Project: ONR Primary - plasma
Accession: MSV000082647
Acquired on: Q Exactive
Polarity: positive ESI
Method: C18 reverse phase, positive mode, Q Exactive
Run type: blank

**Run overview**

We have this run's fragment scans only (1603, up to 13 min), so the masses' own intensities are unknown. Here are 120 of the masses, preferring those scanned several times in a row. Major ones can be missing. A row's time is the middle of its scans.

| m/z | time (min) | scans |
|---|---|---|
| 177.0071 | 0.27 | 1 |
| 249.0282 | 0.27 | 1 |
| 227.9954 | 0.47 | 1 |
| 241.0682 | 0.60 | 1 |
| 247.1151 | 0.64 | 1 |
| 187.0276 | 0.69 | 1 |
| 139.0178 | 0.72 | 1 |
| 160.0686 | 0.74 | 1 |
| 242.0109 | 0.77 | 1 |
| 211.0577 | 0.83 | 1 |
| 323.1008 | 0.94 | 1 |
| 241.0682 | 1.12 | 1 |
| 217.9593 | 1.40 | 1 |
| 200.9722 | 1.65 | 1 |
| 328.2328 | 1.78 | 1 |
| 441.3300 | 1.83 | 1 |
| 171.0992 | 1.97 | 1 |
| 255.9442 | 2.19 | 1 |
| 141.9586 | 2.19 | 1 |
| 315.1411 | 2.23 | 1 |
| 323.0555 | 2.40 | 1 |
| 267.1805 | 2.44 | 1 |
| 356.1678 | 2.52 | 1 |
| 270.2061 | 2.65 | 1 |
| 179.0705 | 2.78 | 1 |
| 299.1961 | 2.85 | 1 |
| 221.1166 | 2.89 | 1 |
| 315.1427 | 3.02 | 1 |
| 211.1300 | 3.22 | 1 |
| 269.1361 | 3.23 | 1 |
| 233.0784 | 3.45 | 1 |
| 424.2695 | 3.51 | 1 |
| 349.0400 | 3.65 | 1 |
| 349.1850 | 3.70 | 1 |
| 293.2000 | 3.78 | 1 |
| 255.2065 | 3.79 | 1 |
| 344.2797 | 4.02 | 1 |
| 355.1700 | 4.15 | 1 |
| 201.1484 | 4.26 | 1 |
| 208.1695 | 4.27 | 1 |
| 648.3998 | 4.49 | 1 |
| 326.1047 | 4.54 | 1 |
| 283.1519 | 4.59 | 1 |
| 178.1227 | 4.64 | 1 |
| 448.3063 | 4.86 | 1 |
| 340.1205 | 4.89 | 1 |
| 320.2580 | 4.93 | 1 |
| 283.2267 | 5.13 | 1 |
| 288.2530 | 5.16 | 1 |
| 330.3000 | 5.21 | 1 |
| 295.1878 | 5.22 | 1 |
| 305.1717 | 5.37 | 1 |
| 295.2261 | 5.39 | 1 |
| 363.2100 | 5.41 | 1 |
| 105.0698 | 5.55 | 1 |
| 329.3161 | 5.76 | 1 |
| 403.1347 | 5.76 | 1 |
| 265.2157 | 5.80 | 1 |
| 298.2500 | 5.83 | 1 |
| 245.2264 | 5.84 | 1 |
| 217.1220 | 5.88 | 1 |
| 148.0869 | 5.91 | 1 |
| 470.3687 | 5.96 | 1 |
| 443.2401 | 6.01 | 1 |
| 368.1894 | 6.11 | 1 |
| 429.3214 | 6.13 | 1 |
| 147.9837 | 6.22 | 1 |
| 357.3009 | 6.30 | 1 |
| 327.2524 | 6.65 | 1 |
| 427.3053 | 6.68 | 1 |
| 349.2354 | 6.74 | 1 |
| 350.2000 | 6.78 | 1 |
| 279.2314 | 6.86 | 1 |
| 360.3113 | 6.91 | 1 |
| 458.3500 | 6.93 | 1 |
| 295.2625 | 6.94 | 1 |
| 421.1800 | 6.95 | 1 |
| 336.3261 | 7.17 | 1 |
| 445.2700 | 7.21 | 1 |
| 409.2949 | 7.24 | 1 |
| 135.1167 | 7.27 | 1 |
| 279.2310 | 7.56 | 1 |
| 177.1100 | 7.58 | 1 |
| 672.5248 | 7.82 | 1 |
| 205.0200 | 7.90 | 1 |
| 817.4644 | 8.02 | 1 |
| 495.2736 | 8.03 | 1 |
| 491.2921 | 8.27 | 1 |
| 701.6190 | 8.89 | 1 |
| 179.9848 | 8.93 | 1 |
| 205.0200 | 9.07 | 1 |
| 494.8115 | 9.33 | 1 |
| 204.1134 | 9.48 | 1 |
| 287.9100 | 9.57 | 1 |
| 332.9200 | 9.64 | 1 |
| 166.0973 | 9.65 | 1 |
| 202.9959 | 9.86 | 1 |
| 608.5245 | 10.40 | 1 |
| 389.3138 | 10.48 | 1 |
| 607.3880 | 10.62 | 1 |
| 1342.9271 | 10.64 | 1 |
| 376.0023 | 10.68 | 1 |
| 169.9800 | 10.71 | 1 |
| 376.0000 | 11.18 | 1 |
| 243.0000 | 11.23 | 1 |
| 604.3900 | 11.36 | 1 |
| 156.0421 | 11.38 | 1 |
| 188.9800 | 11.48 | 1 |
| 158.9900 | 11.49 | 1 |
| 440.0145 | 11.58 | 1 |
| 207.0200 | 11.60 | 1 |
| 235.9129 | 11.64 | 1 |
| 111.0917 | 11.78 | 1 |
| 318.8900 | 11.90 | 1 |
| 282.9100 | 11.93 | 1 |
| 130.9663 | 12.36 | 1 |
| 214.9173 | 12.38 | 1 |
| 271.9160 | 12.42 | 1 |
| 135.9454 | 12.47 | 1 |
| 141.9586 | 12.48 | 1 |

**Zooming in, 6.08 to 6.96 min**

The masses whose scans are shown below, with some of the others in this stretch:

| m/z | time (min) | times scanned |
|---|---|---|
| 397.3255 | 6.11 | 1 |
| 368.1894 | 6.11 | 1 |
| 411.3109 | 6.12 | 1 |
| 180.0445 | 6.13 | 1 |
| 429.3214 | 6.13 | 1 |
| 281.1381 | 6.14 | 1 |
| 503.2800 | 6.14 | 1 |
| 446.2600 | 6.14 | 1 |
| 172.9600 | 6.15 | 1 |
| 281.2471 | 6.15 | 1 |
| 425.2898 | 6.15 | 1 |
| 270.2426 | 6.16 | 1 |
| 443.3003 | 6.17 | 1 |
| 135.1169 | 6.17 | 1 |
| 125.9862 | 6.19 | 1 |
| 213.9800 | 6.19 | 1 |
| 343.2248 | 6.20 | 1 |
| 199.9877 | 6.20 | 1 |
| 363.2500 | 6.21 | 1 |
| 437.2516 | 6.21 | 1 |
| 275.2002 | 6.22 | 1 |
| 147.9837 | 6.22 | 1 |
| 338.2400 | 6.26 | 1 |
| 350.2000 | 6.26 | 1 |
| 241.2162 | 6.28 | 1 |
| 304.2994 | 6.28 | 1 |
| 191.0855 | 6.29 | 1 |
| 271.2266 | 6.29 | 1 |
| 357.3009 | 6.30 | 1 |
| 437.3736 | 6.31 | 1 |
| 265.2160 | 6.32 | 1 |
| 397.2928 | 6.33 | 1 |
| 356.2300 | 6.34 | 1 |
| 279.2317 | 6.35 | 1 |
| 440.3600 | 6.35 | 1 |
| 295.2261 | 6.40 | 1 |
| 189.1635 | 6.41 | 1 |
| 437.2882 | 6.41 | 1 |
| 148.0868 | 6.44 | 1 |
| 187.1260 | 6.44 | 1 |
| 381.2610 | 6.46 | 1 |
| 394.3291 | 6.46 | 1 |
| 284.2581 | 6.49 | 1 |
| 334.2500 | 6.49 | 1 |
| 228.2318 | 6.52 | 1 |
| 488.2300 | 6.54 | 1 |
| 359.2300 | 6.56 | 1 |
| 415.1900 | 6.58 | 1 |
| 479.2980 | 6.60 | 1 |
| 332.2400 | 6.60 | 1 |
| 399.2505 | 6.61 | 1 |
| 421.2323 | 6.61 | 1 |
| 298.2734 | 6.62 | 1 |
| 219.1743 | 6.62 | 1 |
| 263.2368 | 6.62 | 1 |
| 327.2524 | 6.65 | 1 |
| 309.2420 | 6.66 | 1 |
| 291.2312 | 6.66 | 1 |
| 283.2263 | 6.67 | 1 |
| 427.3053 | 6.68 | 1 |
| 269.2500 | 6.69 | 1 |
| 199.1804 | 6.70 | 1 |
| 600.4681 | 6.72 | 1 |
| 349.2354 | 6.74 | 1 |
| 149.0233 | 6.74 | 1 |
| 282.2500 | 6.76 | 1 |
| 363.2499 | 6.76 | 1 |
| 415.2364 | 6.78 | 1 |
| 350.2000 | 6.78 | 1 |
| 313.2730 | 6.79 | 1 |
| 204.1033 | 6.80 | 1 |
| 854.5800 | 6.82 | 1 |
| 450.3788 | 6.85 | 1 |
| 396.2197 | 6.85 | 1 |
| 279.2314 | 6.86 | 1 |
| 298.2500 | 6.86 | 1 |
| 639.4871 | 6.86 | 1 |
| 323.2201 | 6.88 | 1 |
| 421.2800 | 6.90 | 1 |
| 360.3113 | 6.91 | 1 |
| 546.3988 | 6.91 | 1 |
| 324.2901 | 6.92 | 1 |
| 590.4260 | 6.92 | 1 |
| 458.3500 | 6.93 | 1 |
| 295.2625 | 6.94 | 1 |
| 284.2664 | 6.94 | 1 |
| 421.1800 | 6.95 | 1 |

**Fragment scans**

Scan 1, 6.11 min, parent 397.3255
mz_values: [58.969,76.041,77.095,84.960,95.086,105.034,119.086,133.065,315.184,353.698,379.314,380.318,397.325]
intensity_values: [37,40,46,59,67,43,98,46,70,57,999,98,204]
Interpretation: Mass differences fit H2O to 379.314. Low-mass fragments fit 119.086 C9H11+, 95.086 C7H11+. Formula: undetermined. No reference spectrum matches.

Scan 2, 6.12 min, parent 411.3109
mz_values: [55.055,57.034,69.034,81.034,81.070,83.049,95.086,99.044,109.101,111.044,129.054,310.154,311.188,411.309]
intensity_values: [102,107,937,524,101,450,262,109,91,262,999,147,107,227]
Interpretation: Tentatively Sorbitan monooleate, CCCCCCCCC=CCCCCCCCC(=O)OCC(O)C1OCC(O)C1O or a related isomer (C24H44O6, [M+H-H2O]+).
Fragment ions:
- 55.055 = C4H7+
- 57.034 = C3H5O+
- 69.034 = C4H5O+
- 81.034 = C5H5O+
- 81.070 = C6H9+
- 83.049 = C5H7O+
- 95.086 = C7H11+
- 99.044 = C5H7O2+
- 109.101 = C8H13+
- 111.044 = C6H7O2+
- 129.054 = C6H9O3+
- 411.309 = C24H43O5+ precursor
Structure candidates, most likely first:
- Sorbitan monooleate, CCCCCCCCC=CCCCCCCCC(=O)OCC(O)C1OCC(O)C1O as [M+H-H2O]+ (0.24)
- CCCCCCCCC=CCCCCCCCC(=O)OC1COC2C(O)COC12 as [M+H]+ (0.22)
- CCCCCCCCC=CCCCCCCCC(=O)OC(CO)C1OCC(O)C1O as [M+H-H2O]+ (0.05)
- other (0.49)

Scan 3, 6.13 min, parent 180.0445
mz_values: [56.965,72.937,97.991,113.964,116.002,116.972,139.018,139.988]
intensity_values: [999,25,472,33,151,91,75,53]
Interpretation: Likely calcium adduct ion: CaC6H10N3O+.

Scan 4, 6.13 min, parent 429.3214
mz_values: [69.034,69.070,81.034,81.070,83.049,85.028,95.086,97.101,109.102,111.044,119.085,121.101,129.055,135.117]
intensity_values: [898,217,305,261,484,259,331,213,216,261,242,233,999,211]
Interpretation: Elutes with scan 2, and together they fit one molecule, C24H44O6, as [M+H-H2O]+ there and [M+H]+ here. Tentatively Sorbitan monooleate, CCCCCCCCC=CCCCCCCCC(=O)OCC(O)C1OCC(O)C1O or a related isomer (C24H44O6, [M+H]+).
Fragment ions:
- 69.034 = C4H5O+
- 69.070 = C5H9+
- 81.034 = C5H5O+
- 81.070 = C6H9+
- 83.049 = C5H7O+
- 85.028 = C4H5O2+
- 95.086 = C7H11+
- 97.101 = C7H13+
- 109.102 = C8H13+
- 111.044 = C6H7O2+
- 119.085 = C9H11+
- 121.101 = C9H13+
- 129.055 = C6H9O3+
- 135.117 = C10H15+
Structure candidates for C24H44O6 [M+H]+, most likely first:
- Sorbitan monooleate, CCCCCCCCC=CCCCCCCCC(=O)OCC(O)C1OCC(O)C1O (0.38)
- CCCCCCCCC=CCCCCCCCC(=O)OC(CO)C1OCC(O)C1O (0.05)
- other (0.57)

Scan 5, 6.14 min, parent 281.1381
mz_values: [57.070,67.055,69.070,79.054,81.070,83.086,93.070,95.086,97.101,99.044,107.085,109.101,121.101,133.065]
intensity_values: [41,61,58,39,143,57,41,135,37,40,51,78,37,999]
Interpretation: C15H21O5+; most likely C15H20O5 as [M+H]+. No structure assigned.
Fragment ions:
- 57.070 = C4H9+
- 67.055 = C5H7+
- 69.070 = C5H9+
- 81.070 = C6H9+
- 83.086 = C6H11+
- 93.070 = C7H9+
- 95.086 = C7H11+
- 107.085 = C8H11+
- 109.101 = C8H13+
- 133.065 = C9H9O+

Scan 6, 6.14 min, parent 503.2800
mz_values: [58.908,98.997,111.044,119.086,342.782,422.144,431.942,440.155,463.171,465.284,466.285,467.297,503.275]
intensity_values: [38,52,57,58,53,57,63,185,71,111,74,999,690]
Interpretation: Low-mass fragments fit 119.086 C9H11+, 111.044 C6H7O2+. Formula: undetermined. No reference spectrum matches.

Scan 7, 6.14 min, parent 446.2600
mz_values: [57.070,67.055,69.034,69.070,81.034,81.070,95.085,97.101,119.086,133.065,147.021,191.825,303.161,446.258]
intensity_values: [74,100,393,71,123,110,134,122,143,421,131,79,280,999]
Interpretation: Low-mass fragments fit 119.086 C9H11+, 97.101 C7H13+, 95.085 C7H11+, 81.070 C6H9+, 81.034 C5H5O+, 69.070 C5H9+, 69.034 C4H5O+, 67.055 C5H7+, 57.070 C4H9+. Formula: undetermined. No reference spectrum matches.

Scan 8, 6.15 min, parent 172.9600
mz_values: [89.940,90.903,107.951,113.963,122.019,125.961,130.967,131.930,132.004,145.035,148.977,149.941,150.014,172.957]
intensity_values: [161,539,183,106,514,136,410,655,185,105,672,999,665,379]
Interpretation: Reads as inorganic or metal-containing ion.

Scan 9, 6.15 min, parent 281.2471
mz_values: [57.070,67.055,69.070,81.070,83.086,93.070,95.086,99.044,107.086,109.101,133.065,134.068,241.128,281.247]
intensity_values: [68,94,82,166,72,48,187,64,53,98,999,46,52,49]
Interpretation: Composition C18H33O2+; not identified further.

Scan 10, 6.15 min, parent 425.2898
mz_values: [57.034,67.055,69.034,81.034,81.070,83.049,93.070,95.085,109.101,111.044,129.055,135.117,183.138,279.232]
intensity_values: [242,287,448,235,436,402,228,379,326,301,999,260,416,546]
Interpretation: Tentative composition C24H41O6+.
Fragment ions:
- 57.034 = C3H5O+
- 67.055 = C5H7+
- 69.034 = C4H5O+
- 81.034 = C5H5O+
- 81.070 = C6H9+
- 83.049 = C5H7O+
- 93.070 = C7H9+
- 95.085 = C7H11+
- 109.101 = C8H13+
- 111.044 = C6H7O2+
- 129.055 = C6H9O3+
- 135.117 = C10H15+
- 183.138 = C11H19O2+
- 279.232 = C18H31O2+

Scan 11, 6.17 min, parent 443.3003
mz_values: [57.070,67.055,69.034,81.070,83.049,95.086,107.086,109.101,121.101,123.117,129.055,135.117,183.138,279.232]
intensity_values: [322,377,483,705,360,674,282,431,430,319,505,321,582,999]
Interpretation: Tentative composition C24H43O7+.
Fragment ions:
- 57.070 = C4H9+
- 67.055 = C5H7+
- 69.034 = C4H5O+
- 81.070 = C6H9+
- 83.049 = C5H7O+
- 95.086 = C7H11+
- 107.086 = C8H11+
- 109.101 = C8H13+
- 121.101 = C9H13+
- 123.117 = C9H15+
- 129.055 = C6H9O3+
- 135.117 = C10H15+
- 183.138 = C11H19O2+
- 279.232 = C18H31O2+

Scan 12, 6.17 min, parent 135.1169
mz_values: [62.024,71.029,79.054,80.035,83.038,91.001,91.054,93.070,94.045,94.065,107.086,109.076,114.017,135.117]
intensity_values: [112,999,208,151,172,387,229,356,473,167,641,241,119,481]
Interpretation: Composition C10H15+; not identified further.

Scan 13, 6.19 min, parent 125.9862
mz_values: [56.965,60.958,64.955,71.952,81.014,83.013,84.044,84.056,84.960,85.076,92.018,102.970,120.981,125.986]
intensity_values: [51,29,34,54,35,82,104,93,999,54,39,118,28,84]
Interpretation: Likely calcium adduct ion: CaC3H4NO2+.

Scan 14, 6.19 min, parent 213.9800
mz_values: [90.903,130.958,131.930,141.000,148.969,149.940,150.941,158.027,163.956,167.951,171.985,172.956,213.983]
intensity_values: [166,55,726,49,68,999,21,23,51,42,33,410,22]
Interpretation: Reads as inorganic or metal-containing ion.

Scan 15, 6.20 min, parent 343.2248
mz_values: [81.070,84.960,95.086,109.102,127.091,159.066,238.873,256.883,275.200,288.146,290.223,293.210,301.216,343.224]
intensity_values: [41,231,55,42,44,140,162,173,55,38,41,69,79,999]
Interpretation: Tentative composition C20H32NaO3+. Another ion of the same compound would help confirm this.

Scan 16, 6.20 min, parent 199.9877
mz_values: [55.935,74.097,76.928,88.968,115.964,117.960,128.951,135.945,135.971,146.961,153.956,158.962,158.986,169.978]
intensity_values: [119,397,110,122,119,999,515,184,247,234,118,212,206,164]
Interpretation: Reads as inorganic or metal-containing ion.

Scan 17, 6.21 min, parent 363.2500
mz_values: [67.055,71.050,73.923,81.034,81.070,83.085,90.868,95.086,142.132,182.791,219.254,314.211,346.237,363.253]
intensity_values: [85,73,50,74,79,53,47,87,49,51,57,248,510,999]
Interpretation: Tentative composition C20H36NaO4+. Another ion of the same compound would help confirm this.

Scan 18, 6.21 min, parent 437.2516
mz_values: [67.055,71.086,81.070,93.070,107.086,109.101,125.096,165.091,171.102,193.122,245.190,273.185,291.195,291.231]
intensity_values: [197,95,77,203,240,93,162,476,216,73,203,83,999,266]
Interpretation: Tentative composition C24H37O7+.
Fragment ions:
- 67.055 = C5H7+
- 71.086 = C5H11+
- 81.070 = C6H9+
- 93.070 = C7H9+
- 107.086 = C8H11+
- 109.101 = C8H13+
- 125.096 = C8H13O+
- 165.091 = C10H13O2+
- 171.102 = C9H15O3+
- 193.122 = C12H17O2+
- 245.190 = C17H25O+
- 273.185 = C18H25O2+
- 291.195 = C18H27O3+
- 291.231 = C19H31O2+

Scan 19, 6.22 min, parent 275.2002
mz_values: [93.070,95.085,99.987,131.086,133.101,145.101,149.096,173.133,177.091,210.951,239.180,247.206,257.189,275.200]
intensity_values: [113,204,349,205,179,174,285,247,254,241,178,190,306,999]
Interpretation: Mass differences fit H2O to 257.189, CO to 247.206, 2 H2O to 239.180. Low-mass fragments fit 173.133 C13H17+, 149.096 C10H13O+, 145.101 C11H13+, 133.101 C10H13+, 131.086 C10H11+, 95.085 C7H11+, 93.070 C7H9+. Formula: undetermined. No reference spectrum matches.

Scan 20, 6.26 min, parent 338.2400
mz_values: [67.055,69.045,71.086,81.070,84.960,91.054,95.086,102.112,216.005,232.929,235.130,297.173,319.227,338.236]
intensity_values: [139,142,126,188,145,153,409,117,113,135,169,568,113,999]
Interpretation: Low-mass fragments fit 95.086 C7H11+, 91.054 C7H7+, 81.070 C6H9+, 71.086 C5H11+, 69.045 C3H5N2+, 67.055 C5H7+. Possible markers: 91.054 (benzyl or tropylium). Formula: undetermined. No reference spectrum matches.

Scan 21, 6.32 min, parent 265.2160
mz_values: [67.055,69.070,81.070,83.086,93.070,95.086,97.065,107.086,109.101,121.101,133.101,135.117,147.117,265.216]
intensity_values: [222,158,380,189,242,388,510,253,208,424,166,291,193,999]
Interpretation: Composition C17H29O2+; not identified further. Likely class: Fatty Acyls.
Fragment ions:
- 67.055 = C5H7+
- 69.070 = C5H9+
- 81.070 = C6H9+
- 83.086 = C6H11+
- 93.070 = C7H9+
- 95.086 = C7H11+
- 97.065 = C6H9O+
- 107.086 = C8H11+
- 109.101 = C8H13+
- 121.101 = C9H13+
- 133.101 = C10H13+
- 135.117 = C10H15+
- 147.117 = C11H15+
- 265.216 = C17H29O2+ precursor

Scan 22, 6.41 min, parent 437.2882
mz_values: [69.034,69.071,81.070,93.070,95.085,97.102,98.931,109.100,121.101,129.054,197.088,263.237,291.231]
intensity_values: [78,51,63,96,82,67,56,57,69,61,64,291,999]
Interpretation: Mass differences fit C6H10O4 to 291.231. Tentative formulas, best first: C25H41O6+ 0.55. The first would be C25H40O6 as [M+H]+. If C25H41O6+: fragment formulas: 291.231 C19H31O2+, 263.237 C18H31O+, 129.054 C6H9O3+, 121.101 C9H13+, 97.102 C7H13+, 95.085 C7H11+, 93.070 C7H9+, 81.070 C6H9+, 69.071 C5H9+, 69.034 C4H5O+. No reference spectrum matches.

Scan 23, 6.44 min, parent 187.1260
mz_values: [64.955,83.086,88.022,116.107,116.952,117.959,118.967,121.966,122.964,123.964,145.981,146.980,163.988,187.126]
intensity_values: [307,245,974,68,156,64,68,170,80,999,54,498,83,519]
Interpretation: Tentative composition C9H19N2S+. This spectrum alone may not be enough to confirm it.

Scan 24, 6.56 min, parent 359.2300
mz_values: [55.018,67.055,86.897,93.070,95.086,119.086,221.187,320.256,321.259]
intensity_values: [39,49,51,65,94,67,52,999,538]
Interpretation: Low-mass fragments fit 119.086 C9H11+, 95.086 C7H11+, 93.070 C7H9+. Formula: undetermined. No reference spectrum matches.

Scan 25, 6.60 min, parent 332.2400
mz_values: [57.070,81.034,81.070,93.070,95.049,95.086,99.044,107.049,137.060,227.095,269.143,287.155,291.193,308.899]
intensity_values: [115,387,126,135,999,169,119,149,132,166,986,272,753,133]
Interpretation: Low-mass fragments fit 95.086 C7H11+, 95.049 C6H7O+, 93.070 C7H9+, 81.070 C6H9+, 81.034 C5H5O+, 57.070 C4H9+. Formula: undetermined. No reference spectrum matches.

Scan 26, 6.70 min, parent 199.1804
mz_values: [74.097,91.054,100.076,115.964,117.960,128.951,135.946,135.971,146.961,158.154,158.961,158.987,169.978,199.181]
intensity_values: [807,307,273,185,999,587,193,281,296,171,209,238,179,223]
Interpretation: Tentative composition C11H23N2O+. Some main peaks are unassigned, so the spectrum may be mixed.

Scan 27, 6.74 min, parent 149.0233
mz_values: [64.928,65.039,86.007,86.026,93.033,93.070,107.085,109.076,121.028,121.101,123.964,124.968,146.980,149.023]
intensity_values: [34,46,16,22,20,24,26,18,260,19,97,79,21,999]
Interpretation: Composition C8H5O3+; not identified further.
Fragment ions:
- 65.039 = C5H5+ (C3O3 lost)
- 93.033 = C6H5O+ (C2O2 lost)
- 121.028 = C7H5O2+ (CO lost)
- 149.023 = C8H5O3+ precursor

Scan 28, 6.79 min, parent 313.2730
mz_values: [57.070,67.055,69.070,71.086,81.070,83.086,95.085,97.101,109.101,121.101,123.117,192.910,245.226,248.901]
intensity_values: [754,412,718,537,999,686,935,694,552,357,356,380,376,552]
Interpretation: A weak lead: FA 18:1;O methyl ester, C19H36O3, [M+H]+.
Fragment ions:
- 57.070 = C4H9+
- 67.055 = C5H7+
- 69.070 = C5H9+
- 71.086 = C5H11+
- 81.070 = C6H9+
- 83.086 = C6H11+
- 95.085 = C7H11+
- 97.101 = C7H13+
- 109.101 = C8H13+
- 121.101 = C9H13+
- 123.117 = C9H15+
- 245.226 = C18H29+

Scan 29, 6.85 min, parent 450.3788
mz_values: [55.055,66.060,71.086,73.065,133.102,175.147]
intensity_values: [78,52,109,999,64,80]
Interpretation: Tentative formulas, best first: C24H52NO6+ 0.77. The first would be C24H48O6 as [M+NH4]+. If C24H52NO6+: assigned ions: 133.102 C10H13+, 73.065 C4H9O+, 71.086 C5H11+, 55.055 C4H7+. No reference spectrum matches.

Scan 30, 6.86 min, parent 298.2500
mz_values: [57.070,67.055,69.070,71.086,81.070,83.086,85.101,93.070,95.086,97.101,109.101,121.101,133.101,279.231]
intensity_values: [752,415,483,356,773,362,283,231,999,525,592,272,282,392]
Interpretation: Low-mass fragments fit 133.101 C10H13+, 121.101 C9H13+, 109.101 C8H13+, 97.101 C7H13+, 95.086 C7H11+, 93.070 C7H9+, 85.101 C6H13+, 83.086 C6H11+, 81.070 C6H9+, 71.086 C5H11+, 69.070 C5H9+, 67.055 C5H7+, 57.070 C4H9+. Formula: undetermined. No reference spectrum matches.

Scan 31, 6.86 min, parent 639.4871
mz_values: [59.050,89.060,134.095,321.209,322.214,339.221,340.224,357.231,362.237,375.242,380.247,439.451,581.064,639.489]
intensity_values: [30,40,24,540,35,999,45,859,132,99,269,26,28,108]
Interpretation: Tentative formulas, best first: C43H63N2O2+ 0.16. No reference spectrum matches.

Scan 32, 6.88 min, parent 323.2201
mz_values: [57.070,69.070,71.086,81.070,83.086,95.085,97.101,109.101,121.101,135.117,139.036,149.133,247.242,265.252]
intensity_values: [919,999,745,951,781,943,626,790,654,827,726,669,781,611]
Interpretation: C17H32NaO4+; most likely C17H32O4 as [M+Na]+. No structure assigned.
Fragment ions:
- 57.070 = C4H9+
- 69.070 = C5H9+
- 71.086 = C5H11+
- 81.070 = C6H9+
- 83.086 = C6H11+
- 95.085 = C7H11+
- 97.101 = C7H13+
- 109.101 = C8H13+
- 121.101 = C9H13+
- 135.117 = C10H15+
- 139.036 = C5H8NaO3+
- 149.133 = C11H17+

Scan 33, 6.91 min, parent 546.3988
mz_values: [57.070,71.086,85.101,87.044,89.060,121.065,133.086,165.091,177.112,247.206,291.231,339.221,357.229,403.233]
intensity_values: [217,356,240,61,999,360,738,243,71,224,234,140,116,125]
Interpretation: Tentatively CCCCCCCCCc1ccc(OCCOCCOCCOCCOCCOCCOCCO)cc1 or a related isomer (C29H52O8, [M+NH4]+).
Fragment ions:
- 57.070 = C4H9+
- 71.086 = C5H11+
- 85.101 = C6H13+
- 87.044 = C4H7O2+
- 121.065 = C8H9O+
- 165.091 = C10H13O2+
- 247.206 = C17H27O+
- 291.231 = C19H31O2+
- 357.229 = C19H33O6+
- 403.233 = C20H35O8+
Structure candidates for C29H52O8 [M+NH4]+, most likely first:
- CCCCCCCCCc1ccc(OCCOCCOCCOCCOCCOCCOCCO)cc1 (0.34)
- CCCCCCC(C)(C)c1ccc(OCCOCCOCCOCCOCCOCCOCCO)cc1 (0.09)
- CCC(C)CCC(CC)c1ccc(OCCOCCOCCOCCOCCOCCOCCO)cc1 (0.04)
- other (0.53)

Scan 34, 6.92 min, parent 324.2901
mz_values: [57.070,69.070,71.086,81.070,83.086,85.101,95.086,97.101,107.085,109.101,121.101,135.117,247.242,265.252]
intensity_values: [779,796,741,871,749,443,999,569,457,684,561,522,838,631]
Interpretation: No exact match. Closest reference: FA 18:1 amide ([M+H]+ 282.2791), shifted by +42.0106 (+C2H2O). So [M+H]+ of C20H37NO2. Reads as an acetyl group added. The scaffold is a hypothesis.
Fragment ions:
- 57.070 = C4H9+
- 69.070 = C5H9+
- 71.086 = C5H11+
- 81.070 = C6H9+
- 83.086 = C6H11+
- 85.101 = C6H13+
- 95.086 = C7H11+
- 97.101 = C7H13+
- 107.085 = C8H11+
- 109.101 = C8H13+
- 121.101 = C9H13+
- 135.117 = C10H15+
- 247.242 = C18H31+ (C2H7NO2 lost)
- 265.252 = C18H33O+ (C2H5NO lost)

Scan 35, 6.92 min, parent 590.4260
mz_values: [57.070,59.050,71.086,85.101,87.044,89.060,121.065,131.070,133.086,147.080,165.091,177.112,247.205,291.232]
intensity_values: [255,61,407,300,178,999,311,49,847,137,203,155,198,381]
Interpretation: C31H60NO9+; most likely C31H56O9 as [M+NH4]+. No structure assigned.
Fragment ions:
- 57.070 = C4H9+
- 59.050 = C3H7O+
- 71.086 = C5H11+
- 85.101 = C6H13+
- 87.044 = C4H7O2+
- 121.065 = C8H9O+
- 131.070 = C6H11O3+
- 147.080 = C10H11O+
- 165.091 = C10H13O2+
- 247.205 = C17H27O+
- 291.232 = C19H31O2+
Structure candidates for C31H56O9 [M+NH4]+, most likely first:
- CCCCCCCCCc1ccc(OCCOCCOCCOCCOCCOCCOCCOCCO)cc1 (0.42)
- CCCCCCC(C)(C)c1ccc(OCCOCCOCCOCCOCCOCCOCCOCCO)cc1 (0.07)
- CCC(C)CCC(CC)c1ccc(OCCOCCOCCOCCOCCOCCOCCOCCO)cc1 (0.03)
- other (0.48)

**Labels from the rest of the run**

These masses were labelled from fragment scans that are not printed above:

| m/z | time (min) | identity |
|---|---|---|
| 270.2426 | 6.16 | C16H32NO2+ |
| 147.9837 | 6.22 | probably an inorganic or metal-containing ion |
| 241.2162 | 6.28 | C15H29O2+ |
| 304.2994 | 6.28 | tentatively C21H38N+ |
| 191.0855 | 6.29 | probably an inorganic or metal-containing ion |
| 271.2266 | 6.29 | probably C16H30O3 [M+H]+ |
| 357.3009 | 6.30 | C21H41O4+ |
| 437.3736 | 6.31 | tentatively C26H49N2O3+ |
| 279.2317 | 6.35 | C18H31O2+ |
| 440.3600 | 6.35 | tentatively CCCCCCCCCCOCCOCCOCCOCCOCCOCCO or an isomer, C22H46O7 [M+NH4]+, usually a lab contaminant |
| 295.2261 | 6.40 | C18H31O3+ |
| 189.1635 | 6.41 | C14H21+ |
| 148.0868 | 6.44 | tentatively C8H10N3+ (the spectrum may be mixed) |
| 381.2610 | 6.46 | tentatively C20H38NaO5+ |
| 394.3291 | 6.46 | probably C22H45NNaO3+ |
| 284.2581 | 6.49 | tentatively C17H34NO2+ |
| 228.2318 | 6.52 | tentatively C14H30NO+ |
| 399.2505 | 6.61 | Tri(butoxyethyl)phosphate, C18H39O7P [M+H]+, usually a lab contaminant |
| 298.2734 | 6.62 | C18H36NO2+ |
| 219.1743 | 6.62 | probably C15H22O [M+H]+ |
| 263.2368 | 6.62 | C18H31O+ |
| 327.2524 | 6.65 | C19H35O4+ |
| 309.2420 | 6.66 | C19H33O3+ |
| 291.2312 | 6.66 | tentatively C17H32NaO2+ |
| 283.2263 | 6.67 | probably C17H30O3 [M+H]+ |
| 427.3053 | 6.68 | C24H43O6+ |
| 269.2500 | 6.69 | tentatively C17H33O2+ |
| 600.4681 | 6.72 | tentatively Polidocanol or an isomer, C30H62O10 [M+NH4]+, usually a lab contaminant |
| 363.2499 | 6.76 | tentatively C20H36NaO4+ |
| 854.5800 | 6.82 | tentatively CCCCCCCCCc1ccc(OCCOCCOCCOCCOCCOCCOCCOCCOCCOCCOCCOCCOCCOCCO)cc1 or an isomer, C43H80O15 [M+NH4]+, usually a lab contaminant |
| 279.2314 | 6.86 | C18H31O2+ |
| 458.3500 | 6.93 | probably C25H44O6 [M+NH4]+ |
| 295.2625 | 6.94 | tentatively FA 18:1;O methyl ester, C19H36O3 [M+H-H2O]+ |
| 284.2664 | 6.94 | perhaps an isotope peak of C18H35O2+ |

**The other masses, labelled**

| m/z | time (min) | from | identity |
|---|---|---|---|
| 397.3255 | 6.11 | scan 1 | no label |
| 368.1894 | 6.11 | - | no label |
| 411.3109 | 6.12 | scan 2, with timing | probably [M+H-H2O]+ of the molecule that gives 429.3214 (tentatively Sorbitan monooleate or an isomer), usually a lab contaminant |
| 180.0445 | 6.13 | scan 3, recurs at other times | probably a calcium adduct ion (perhaps background, or a peak's tail) |
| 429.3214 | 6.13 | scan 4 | tentatively Sorbitan monooleate or an isomer, C24H44O6 [M+H]+, usually a lab contaminant |
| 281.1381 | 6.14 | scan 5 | probably C15H20O5 [M+H]+ |
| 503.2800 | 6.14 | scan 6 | no label |
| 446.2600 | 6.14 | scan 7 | no label |
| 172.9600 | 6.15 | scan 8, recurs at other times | probably an inorganic or metal-containing ion (perhaps background, or a peak's tail) |
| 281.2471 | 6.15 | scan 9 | probably C18H33O2+ |
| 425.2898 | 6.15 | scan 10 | tentatively C24H41O6+ |
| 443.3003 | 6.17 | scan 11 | tentatively C24H43O7+ |
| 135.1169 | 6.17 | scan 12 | probably C10H15+ |
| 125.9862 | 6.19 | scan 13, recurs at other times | probably a calcium adduct ion (perhaps background, or a peak's tail) |
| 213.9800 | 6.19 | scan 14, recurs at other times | probably an inorganic or metal-containing ion (perhaps background, or a peak's tail) |
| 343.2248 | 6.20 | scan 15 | tentatively C20H32NaO3+ |
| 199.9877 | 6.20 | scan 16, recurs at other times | probably an inorganic or metal-containing ion (perhaps background, or a peak's tail) |
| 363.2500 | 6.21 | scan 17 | tentatively C20H36NaO4+ |
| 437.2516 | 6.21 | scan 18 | tentatively C24H37O7+ |
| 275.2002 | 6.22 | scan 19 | no label |
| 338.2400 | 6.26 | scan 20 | no label |
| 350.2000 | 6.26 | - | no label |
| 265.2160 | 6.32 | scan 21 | C17H29O2+ |
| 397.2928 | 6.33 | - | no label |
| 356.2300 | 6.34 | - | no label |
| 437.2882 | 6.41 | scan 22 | no label |
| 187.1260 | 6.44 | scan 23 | tentatively C9H19N2S+ |
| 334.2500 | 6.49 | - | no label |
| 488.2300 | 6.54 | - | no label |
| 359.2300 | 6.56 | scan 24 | no label |
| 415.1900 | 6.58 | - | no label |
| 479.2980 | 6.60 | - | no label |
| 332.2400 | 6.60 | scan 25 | no label |
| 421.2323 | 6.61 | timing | probably [M+Na]+ of the molecule that gives 399.2505 (Tri(butoxyethyl)phosphate), usually a lab contaminant |
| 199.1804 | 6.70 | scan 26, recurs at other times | tentatively C11H23N2O+ (the spectrum may be mixed) (perhaps background, or a peak's tail) |
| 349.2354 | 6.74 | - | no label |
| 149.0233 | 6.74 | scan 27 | C8H5O3+ |
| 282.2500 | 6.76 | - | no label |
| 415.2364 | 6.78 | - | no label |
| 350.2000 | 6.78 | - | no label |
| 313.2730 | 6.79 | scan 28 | tentatively FA 18:1;O methyl ester, C19H36O3 [M+H]+ |
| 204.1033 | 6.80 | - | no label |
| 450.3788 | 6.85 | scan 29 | no label |
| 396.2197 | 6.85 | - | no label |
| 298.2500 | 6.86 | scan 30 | no label |
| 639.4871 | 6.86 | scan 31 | no label |
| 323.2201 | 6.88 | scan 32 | probably C17H32O4 [M+Na]+ |
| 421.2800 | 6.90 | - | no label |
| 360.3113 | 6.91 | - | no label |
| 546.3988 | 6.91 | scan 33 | tentatively CCCCCCCCCc1ccc(OCCOCCOCCOCCOCCOCCOCCO)cc1 or an isomer, C29H52O8 [M+NH4]+, usually a lab contaminant |
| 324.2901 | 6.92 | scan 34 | probably C20H37NO2 [M+H]+ |
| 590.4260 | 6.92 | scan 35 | probably C31H56O9 [M+NH4]+, in a PEG-type series, so probably a contaminant |
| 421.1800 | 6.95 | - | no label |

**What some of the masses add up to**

- At 6.13 min, 2 masses probably come from one molecule, tentatively Sorbitan monooleate or an isomer (C24H44O6), usually a lab contaminant: 429.3214 [M+H]+ and 411.3109 [M+H-H2O]+.
- At 6.61 min, 2 masses probably come from one molecule, Tri(butoxyethyl)phosphate (C18H39O7P), usually a lab contaminant: 399.2505 [M+H]+ and 421.2323 [M+Na]+.